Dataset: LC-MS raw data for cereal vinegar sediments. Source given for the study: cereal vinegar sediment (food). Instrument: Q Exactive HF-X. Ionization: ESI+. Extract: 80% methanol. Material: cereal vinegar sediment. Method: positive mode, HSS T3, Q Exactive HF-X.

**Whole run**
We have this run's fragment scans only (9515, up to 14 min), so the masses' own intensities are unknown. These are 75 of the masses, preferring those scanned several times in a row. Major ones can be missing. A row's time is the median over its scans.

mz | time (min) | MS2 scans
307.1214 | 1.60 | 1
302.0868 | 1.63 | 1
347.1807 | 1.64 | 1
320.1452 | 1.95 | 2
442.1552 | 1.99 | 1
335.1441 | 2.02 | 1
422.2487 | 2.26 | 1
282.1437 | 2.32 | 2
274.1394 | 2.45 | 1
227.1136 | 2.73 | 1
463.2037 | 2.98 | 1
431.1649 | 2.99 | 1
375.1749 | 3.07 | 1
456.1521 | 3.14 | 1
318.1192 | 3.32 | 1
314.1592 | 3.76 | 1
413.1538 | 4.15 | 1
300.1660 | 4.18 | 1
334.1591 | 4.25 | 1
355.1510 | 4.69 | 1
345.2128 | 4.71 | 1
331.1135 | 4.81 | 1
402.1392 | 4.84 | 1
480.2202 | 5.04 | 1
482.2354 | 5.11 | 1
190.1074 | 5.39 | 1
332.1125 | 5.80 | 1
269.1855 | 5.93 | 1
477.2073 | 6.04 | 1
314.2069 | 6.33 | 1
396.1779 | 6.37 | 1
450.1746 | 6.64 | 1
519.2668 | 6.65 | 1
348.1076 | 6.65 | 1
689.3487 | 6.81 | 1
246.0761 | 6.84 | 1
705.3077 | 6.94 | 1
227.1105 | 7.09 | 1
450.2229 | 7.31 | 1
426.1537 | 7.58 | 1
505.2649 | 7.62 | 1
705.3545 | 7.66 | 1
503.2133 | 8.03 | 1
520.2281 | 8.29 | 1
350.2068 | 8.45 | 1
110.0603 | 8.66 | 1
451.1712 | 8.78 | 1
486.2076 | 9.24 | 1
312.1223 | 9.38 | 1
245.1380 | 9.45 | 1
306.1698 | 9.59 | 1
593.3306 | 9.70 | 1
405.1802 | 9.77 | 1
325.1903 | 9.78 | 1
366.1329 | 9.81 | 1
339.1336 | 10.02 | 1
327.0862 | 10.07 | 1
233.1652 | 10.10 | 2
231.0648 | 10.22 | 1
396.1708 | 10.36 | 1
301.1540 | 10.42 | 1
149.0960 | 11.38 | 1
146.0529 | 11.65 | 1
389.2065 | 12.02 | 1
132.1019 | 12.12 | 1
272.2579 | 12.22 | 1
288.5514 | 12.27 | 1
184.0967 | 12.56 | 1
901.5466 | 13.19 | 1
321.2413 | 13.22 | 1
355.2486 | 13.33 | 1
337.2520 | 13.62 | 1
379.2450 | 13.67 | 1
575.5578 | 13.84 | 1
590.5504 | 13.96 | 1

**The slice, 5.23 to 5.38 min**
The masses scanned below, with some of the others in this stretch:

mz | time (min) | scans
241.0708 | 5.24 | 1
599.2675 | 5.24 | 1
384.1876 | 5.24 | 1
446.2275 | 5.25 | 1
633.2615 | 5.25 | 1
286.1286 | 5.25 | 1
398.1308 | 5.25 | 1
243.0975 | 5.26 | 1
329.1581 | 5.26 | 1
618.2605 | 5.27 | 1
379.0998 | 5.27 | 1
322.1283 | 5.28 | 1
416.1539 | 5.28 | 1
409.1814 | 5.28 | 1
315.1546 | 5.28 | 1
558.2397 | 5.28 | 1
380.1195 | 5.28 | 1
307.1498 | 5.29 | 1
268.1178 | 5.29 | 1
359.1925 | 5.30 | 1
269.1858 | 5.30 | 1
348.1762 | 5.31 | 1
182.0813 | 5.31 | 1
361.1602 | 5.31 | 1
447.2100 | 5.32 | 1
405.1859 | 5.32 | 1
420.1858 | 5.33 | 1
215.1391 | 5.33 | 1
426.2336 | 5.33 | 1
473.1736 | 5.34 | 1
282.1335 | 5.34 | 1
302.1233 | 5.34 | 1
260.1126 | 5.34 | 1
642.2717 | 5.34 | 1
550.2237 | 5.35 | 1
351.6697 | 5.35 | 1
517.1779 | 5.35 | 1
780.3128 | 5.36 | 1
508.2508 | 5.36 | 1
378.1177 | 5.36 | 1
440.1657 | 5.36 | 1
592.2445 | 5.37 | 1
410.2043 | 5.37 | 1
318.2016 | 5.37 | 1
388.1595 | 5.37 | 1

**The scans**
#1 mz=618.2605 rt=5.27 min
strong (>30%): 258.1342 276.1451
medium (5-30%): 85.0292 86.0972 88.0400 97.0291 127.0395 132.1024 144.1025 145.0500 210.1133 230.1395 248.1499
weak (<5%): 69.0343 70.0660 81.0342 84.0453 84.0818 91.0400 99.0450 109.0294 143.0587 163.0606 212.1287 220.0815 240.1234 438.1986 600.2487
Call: Ion formula C24H44NO17+; adduct and structure open. Confidence 0.99.
Annotated peaks: 85.0292 C4H5O2+; 86.0972 C5H12N+; 88.0400 C3H6NO2+; 97.0291 C5H5O2+; 127.0395 C6H7O3+; 132.1024 C6H14NO2+; 144.1025 C7H14NO2+; 145.0500 C6H9O4+; 210.1133 C11H16NO3+; 230.1395 C11H20NO4+; 248.1499 C11H22NO5+; 258.1342 C12H20NO5+; 276.1451 C12H22NO6+

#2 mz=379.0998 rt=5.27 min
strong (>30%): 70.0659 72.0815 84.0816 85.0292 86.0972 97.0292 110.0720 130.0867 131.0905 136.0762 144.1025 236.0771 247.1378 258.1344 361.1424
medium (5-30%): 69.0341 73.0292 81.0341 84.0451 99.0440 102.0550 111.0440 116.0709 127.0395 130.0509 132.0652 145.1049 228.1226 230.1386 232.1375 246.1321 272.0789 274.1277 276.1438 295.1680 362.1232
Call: Tentative formulas, best first: C14H15N6O7+, score 0.09. Low-mass fragments fit 144.1025 C7H14NO2+, 136.0762 C8H10NO+, 130.0867 C6H12NO2+, 130.0509 C5H8NO3+, 127.0395 C6H7O3+, 116.0709 C5H10NO2+, 110.0720 C5H8N3+, 102.0550 C4H8NO2+, 97.0292 C5H5O2+, 86.0972 C5H12N+, 85.0292 C4H5O2+, 84.0816 C5H10N+, 84.0451 C4H6NO+, 81.0341 C5H5O+, 73.0292 C3H5O2+, 72.0815 C4H10N+, 70.0659 C4H8N+, 69.0341 C4H5O+.

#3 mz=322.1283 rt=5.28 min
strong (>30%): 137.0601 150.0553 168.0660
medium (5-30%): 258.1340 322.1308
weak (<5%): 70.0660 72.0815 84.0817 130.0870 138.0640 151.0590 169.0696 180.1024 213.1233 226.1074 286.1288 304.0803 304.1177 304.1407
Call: C16H20NO6+; most likely C16H19NO6 as [M+H]+. No structure assigned. Confidence 0.76.
Annotated peaks: 137.0601 C8H9O2+; 150.0553 C8H8NO2+; 168.0660 C8H10NO3+; 322.1308 precursor

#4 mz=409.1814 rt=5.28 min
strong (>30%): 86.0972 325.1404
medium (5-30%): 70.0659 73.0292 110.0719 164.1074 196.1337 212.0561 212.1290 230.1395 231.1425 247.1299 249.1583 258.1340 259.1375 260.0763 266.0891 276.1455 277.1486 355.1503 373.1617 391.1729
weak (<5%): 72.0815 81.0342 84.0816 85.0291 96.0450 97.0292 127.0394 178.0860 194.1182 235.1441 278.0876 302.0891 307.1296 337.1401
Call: C16H29N2O10+; most likely C16H28N2O10 as [M+H]+. No structure assigned. Confidence 0.96. Likely class: Carboxylic acids and derivatives.
Annotated peaks: 70.0659 C4H8N+; 73.0292 C3H5O2+; 86.0972 C5H12N+; 164.1074 C10H14NO+; 196.1337 C11H18NO2+; 212.0561 C9H10NO5+; 212.1290 C11H18NO3+; 230.1395 C11H20NO4+; 247.1299 C10H19N2O5+; 258.1340 C12H20NO5+; 266.0891 C9H16NO8+; 276.1455 C12H22NO6+; 278.0876 C10H16NO8+; 325.1404 C15H21N2O6+; 337.1401 C16H21N2O6+; 355.1503 C16H23N2O7+ (loss of 3 H2O); 373.1617 C16H25N2O8+ (loss of 2 H2O); 391.1729 C16H27N2O9+ (loss of H2O)

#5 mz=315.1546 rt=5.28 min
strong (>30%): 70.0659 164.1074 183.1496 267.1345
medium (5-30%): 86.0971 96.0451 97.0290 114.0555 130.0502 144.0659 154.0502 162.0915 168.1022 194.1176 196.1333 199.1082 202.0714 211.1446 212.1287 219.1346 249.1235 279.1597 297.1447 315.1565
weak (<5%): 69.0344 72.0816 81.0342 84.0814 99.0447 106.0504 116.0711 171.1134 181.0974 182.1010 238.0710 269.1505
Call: Ion formula C14H23N2O6+; adduct and structure open. Confidence 0.99.
Annotated peaks: 70.0659 C4H8N+; 72.0816 C4H10N+; 81.0342 C5H5O+; 86.0971 C5H12N+; 96.0451 C5H6NO+; 97.0290 C5H5O2+; 106.0504 C3H8NO3+; 114.0555 C5H8NO2+; 130.0502 C5H8NO3+; 144.0659 C6H10NO3+; 154.0502 C7H8NO3+; 162.0915 C10H12NO+; 164.1074 C10H14NO+; 168.1022 C9H14NO2+; 181.0974 C9H13N2O2+; 183.1496 C10H19N2O+; 194.1176 C11H16NO2+; 196.1333 C11H18NO2+; 199.1082 C9H15N2O3+; 202.0714 C8H12NO5+; 211.1446 C11H19N2O2+; 212.1287 C11H18NO3+; 219.1346 C9H19N2O4+ (loss of C5H4O2); 249.1235 C13H17N2O3+; 267.1345 C13H19N2O4+ (loss of CH4O2); 297.1447 C14H21N2O5+ (loss of H2O); 315.1565 precursor

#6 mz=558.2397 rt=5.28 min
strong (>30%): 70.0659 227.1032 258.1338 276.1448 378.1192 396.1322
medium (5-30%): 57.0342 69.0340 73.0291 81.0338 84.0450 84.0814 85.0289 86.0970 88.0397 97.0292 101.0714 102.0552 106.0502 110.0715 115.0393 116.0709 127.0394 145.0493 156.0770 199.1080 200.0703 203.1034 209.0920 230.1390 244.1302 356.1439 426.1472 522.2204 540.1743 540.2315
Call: Losses from the precursor: H2O to 540.2315. Low-mass fragments fit 156.0770 C6H10N3O2+, 127.0394 C6H7O3+, 116.0709 C5H10NO2+, 115.0393 C5H7O3+, 110.0715 C5H8N3+, 106.0502 C3H8NO3+, 102.0552 C4H8NO2+, 101.0714 C4H9N2O+, 97.0292 C5H5O2+, 88.0397 C3H6NO2+, 86.0970 C5H12N+, 85.0289 C4H5O2+, 84.0814 C5H10N+, 84.0450 C4H6NO+, 81.0338 C5H5O+, 73.0291 C3H5O2+, 70.0659 C4H8N+, 69.0340 C4H5O+, 57.0342 C3H5O+.

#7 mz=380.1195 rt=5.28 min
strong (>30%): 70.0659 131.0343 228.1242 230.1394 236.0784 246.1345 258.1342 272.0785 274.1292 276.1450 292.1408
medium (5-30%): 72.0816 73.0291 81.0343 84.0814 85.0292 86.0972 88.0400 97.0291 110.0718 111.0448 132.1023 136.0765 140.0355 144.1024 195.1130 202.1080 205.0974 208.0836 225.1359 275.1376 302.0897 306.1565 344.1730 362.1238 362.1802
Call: Tentative formulas, best first: C15H18N5O7+, score 0.30; C14H22NO11+, score 0.13. Low-mass fragments fit 144.1024 C7H14NO2+, 136.0765 C8H10NO+, 132.1023 C6H14NO2+, 111.0448 C6H7O2+, 110.0718 C5H8N3+, 97.0291 C5H5O2+, 88.0400 C3H6NO2+, 86.0972 C5H12N+, 85.0292 C4H5O2+, 84.0814 C5H10N+, 81.0343 C5H5O+, 73.0291 C3H5O2+, 72.0816 C4H10N+, 70.0659 C4H8N+.

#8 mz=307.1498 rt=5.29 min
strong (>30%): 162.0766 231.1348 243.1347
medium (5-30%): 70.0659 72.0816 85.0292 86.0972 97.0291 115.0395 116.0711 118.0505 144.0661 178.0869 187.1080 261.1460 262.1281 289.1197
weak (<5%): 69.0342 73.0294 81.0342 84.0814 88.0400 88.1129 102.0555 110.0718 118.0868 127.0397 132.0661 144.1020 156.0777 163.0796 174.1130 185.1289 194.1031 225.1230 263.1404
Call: C12H23N2O7+; most likely C12H22N2O7 as [M+H]+. No structure assigned. Confidence 0.98. Likely class: Carboxylic acids and derivatives.
Annotated peaks: 69.0342 C4H5O+; 70.0659 C4H8N+; 72.0816 C4H10N+; 85.0292 C4H5O2+; 86.0972 C5H12N+; 97.0291 C5H5O2+; 115.0395 C5H7O3+; 116.0711 C5H10NO2+; 118.0505 C4H8NO3+; 144.0661 C6H10NO3+; 162.0766 C6H12NO4+; 178.0869 C10H12NO2+; 187.1080 C8H15N2O3+; 231.1348 C10H19N2O4+ (loss of C2H4O3); 243.1347 C11H19N2O4+ (loss of CH2O2 + H2O); 261.1460 C11H21N2O5+ (loss of CH2O2)

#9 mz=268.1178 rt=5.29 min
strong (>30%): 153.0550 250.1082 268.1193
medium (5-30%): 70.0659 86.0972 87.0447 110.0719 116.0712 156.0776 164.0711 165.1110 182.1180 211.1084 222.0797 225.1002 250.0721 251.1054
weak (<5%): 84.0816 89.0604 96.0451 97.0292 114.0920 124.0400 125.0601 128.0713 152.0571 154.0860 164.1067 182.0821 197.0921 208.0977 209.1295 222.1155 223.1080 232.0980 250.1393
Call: Ion formula C13H18NO5+; adduct and structure open. Confidence 0.98.
Annotated peaks: 70.0659 C4H8N+; 84.0816 C5H10N+; 86.0972 C5H12N+; 87.0447 C4H7O2+; 96.0451 C5H6NO+; 114.0920 C6H12NO+; 116.0712 C5H10NO2+; 124.0400 C6H6NO2+; 125.0601 C7H9O2+; 153.0550 C8H9O3+; 164.0711 C9H10NO2+; 182.0821 C9H12NO3+ (loss of C4H6O2); 182.1180 C10H16NO2+ (loss of C3H2O3); 208.0977 C11H14NO3+ (loss of C2H4O2); 250.1082 C13H16NO4+ (loss of H2O); 268.1193 precursor

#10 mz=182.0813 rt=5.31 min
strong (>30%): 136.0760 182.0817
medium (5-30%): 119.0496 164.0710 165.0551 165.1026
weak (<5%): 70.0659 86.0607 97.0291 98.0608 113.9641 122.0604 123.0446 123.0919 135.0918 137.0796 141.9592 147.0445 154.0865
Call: Ion formula C9H12NO3+; adduct and structure open. Confidence 1.00. Likely class: Carboxylic acids and derivatives.
Annotated peaks: 119.0496 C8H7O+ (loss of CH5NO2); 136.0760 C8H10NO+ (loss of CH2O2); 164.0710 C9H10NO2+ (loss of H2O); 165.0551 C9H9O3+ (loss of NH3); 182.0817 precursor

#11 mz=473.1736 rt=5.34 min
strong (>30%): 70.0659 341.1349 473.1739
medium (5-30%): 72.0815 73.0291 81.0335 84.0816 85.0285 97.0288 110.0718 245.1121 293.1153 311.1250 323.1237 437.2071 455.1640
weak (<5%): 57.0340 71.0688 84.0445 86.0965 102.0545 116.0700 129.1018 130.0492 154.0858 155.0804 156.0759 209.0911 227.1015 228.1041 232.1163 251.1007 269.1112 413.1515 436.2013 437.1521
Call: Low-mass fragments fit 110.0718 C5H8N3+, 97.0288 C5H5O2+, 86.0965 C5H12N+, 85.0285 C4H5O2+, 84.0816 C5H10N+, 84.0445 C4H6NO+, 81.0335 C5H5O+, 73.0291 C3H5O2+, 72.0815 C4H10N+, 70.0659 C4H8N+, 57.0340 C3H5O+.

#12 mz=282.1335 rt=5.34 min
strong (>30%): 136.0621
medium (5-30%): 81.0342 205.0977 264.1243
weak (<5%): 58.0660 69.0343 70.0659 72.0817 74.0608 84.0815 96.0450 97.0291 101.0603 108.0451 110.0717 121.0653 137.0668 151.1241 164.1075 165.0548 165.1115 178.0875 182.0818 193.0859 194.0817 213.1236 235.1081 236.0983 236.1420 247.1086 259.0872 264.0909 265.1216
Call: Tentative composition C14H20NO5+. Another ion of the same compound would help confirm this. Some main peaks are unassigned, so the spectrum may be mixed.

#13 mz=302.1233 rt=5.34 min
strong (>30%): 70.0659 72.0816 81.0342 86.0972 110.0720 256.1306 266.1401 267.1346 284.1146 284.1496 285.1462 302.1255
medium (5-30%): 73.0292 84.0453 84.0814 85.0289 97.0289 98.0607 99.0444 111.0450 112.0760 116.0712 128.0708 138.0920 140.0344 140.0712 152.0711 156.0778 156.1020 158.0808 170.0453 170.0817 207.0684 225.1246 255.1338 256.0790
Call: Ion formula C13H20NO7+; adduct and structure open. Another ion of the same compound would help confirm this. Confidence 0.92.
Annotated peaks: 70.0659 C4H8N+; 72.0816 C4H10N+; 73.0292 C3H5O2+; 81.0342 C5H5O+; 84.0453 C4H6NO+; 84.0814 C5H10N+; 85.0289 C4H5O2+; 86.0972 C5H12N+; 97.0289 C5H5O2+; 98.0607 C5H8NO+; 99.0444 C5H7O2+; 111.0450 C6H7O2+; 112.0760 C6H10NO+; 116.0712 C5H10NO2+; 128.0708 C6H10NO2+; 138.0920 C8H12NO+; 140.0344 C6H6NO3+; 140.0712 C7H10NO2+; 152.0711 C8H10NO2+; 156.1020 C8H14NO2+; 170.0453 C7H8NO4+; 170.0817 C8H12NO3+; 284.1146 C13H18NO6+ (loss of H2O); 302.1255 precursor

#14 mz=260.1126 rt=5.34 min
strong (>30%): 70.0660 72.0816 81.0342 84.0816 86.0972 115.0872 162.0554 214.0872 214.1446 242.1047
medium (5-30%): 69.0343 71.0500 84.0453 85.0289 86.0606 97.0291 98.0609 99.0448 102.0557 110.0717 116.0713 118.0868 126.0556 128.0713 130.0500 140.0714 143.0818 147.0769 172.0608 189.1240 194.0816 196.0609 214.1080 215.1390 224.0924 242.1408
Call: Ion formula C11H18NO6+; adduct and structure open. Confidence 0.95.
Annotated peaks: 69.0343 C4H5O+; 70.0660 C4H8N+; 71.0500 C4H7O+; 72.0816 C4H10N+; 81.0342 C5H5O+; 84.0453 C4H6NO+; 84.0816 C5H10N+; 85.0289 C4H5O2+; 86.0606 C4H8NO+; 86.0972 C5H12N+; 97.0291 C5H5O2+; 98.0609 C5H8NO+; 99.0448 C5H7O2+; 102.0557 C4H8NO2+; 116.0713 C5H10NO2+; 118.0868 C5H12NO2+; 126.0556 C6H8NO2+; 128.0713 C6H10NO2+; 130.0500 C5H8NO3+; 140.0714 C7H10NO2+; 162.0554 C9H8NO2+; 172.0608 C7H10NO4+ (loss of C4H8O2); 194.0816 C10H12NO3+; 196.0609 C9H10NO4+; 214.1080 C10H16NO4+ (loss of CH2O2); 224.0924 C11H14NO4+ (loss of 2 H2O)

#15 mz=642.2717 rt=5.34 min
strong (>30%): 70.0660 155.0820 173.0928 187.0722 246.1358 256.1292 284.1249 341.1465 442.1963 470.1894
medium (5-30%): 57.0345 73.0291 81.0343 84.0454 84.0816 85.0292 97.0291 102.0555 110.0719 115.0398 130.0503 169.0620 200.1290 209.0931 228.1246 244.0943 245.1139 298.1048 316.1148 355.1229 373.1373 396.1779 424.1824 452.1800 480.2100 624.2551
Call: Low-mass fragments fit 173.0928 C7H13N2O3+, 169.0620 C7H9N2O3+, 155.0820 C7H11N2O2+, 130.0503 C5H8NO3+, 115.0398 C5H7O3+, 110.0719 C5H8N3+, 102.0555 C4H8NO2+, 97.0291 C5H5O2+, 85.0292 C4H5O2+, 84.0816 C5H10N+, 81.0343 C5H5O+, 73.0291 C3H5O2+, 70.0660 C4H8N+.

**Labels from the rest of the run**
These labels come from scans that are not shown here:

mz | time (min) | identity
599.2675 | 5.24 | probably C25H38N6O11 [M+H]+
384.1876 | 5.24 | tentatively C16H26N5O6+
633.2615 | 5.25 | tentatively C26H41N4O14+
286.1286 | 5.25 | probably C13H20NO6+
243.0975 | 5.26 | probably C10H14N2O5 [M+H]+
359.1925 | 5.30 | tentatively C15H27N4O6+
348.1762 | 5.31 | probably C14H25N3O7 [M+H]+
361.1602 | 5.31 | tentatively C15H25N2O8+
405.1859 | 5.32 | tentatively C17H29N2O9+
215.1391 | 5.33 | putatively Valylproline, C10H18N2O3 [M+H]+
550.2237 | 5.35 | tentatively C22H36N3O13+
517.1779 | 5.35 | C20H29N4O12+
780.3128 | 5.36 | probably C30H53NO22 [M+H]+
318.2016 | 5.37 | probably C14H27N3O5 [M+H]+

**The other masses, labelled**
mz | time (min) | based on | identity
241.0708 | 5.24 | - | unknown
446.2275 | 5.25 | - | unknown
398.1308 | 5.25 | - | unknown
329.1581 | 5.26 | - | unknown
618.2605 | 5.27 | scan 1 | C24H44NO17+
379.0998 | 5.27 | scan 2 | unknown
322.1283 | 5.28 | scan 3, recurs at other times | probably C16H19NO6 [M+H]+ (perhaps background, or a peak's tail)
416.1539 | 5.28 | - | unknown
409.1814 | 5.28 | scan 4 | probably C16H28N2O10 [M+H]+
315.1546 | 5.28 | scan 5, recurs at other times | C14H23N2O6+ (perhaps background, or a peak's tail)
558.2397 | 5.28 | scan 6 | unknown
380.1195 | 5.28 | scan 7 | unknown
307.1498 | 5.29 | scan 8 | probably C12H22N2O7 [M+H]+
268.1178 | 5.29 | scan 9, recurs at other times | C13H18NO5+ (perhaps background, or a peak's tail)
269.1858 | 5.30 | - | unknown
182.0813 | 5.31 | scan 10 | C9H12NO3+
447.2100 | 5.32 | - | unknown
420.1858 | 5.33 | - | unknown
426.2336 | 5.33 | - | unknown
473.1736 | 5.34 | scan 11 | unknown
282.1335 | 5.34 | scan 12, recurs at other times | tentatively C14H20NO5+ (the spectrum may be mixed) (perhaps background, or a peak's tail)
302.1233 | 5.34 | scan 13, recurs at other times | probably C13H20NO7+ (perhaps background, or a peak's tail)
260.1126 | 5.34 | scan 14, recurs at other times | C11H18NO6+ (perhaps background, or a peak's tail)
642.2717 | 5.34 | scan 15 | unknown
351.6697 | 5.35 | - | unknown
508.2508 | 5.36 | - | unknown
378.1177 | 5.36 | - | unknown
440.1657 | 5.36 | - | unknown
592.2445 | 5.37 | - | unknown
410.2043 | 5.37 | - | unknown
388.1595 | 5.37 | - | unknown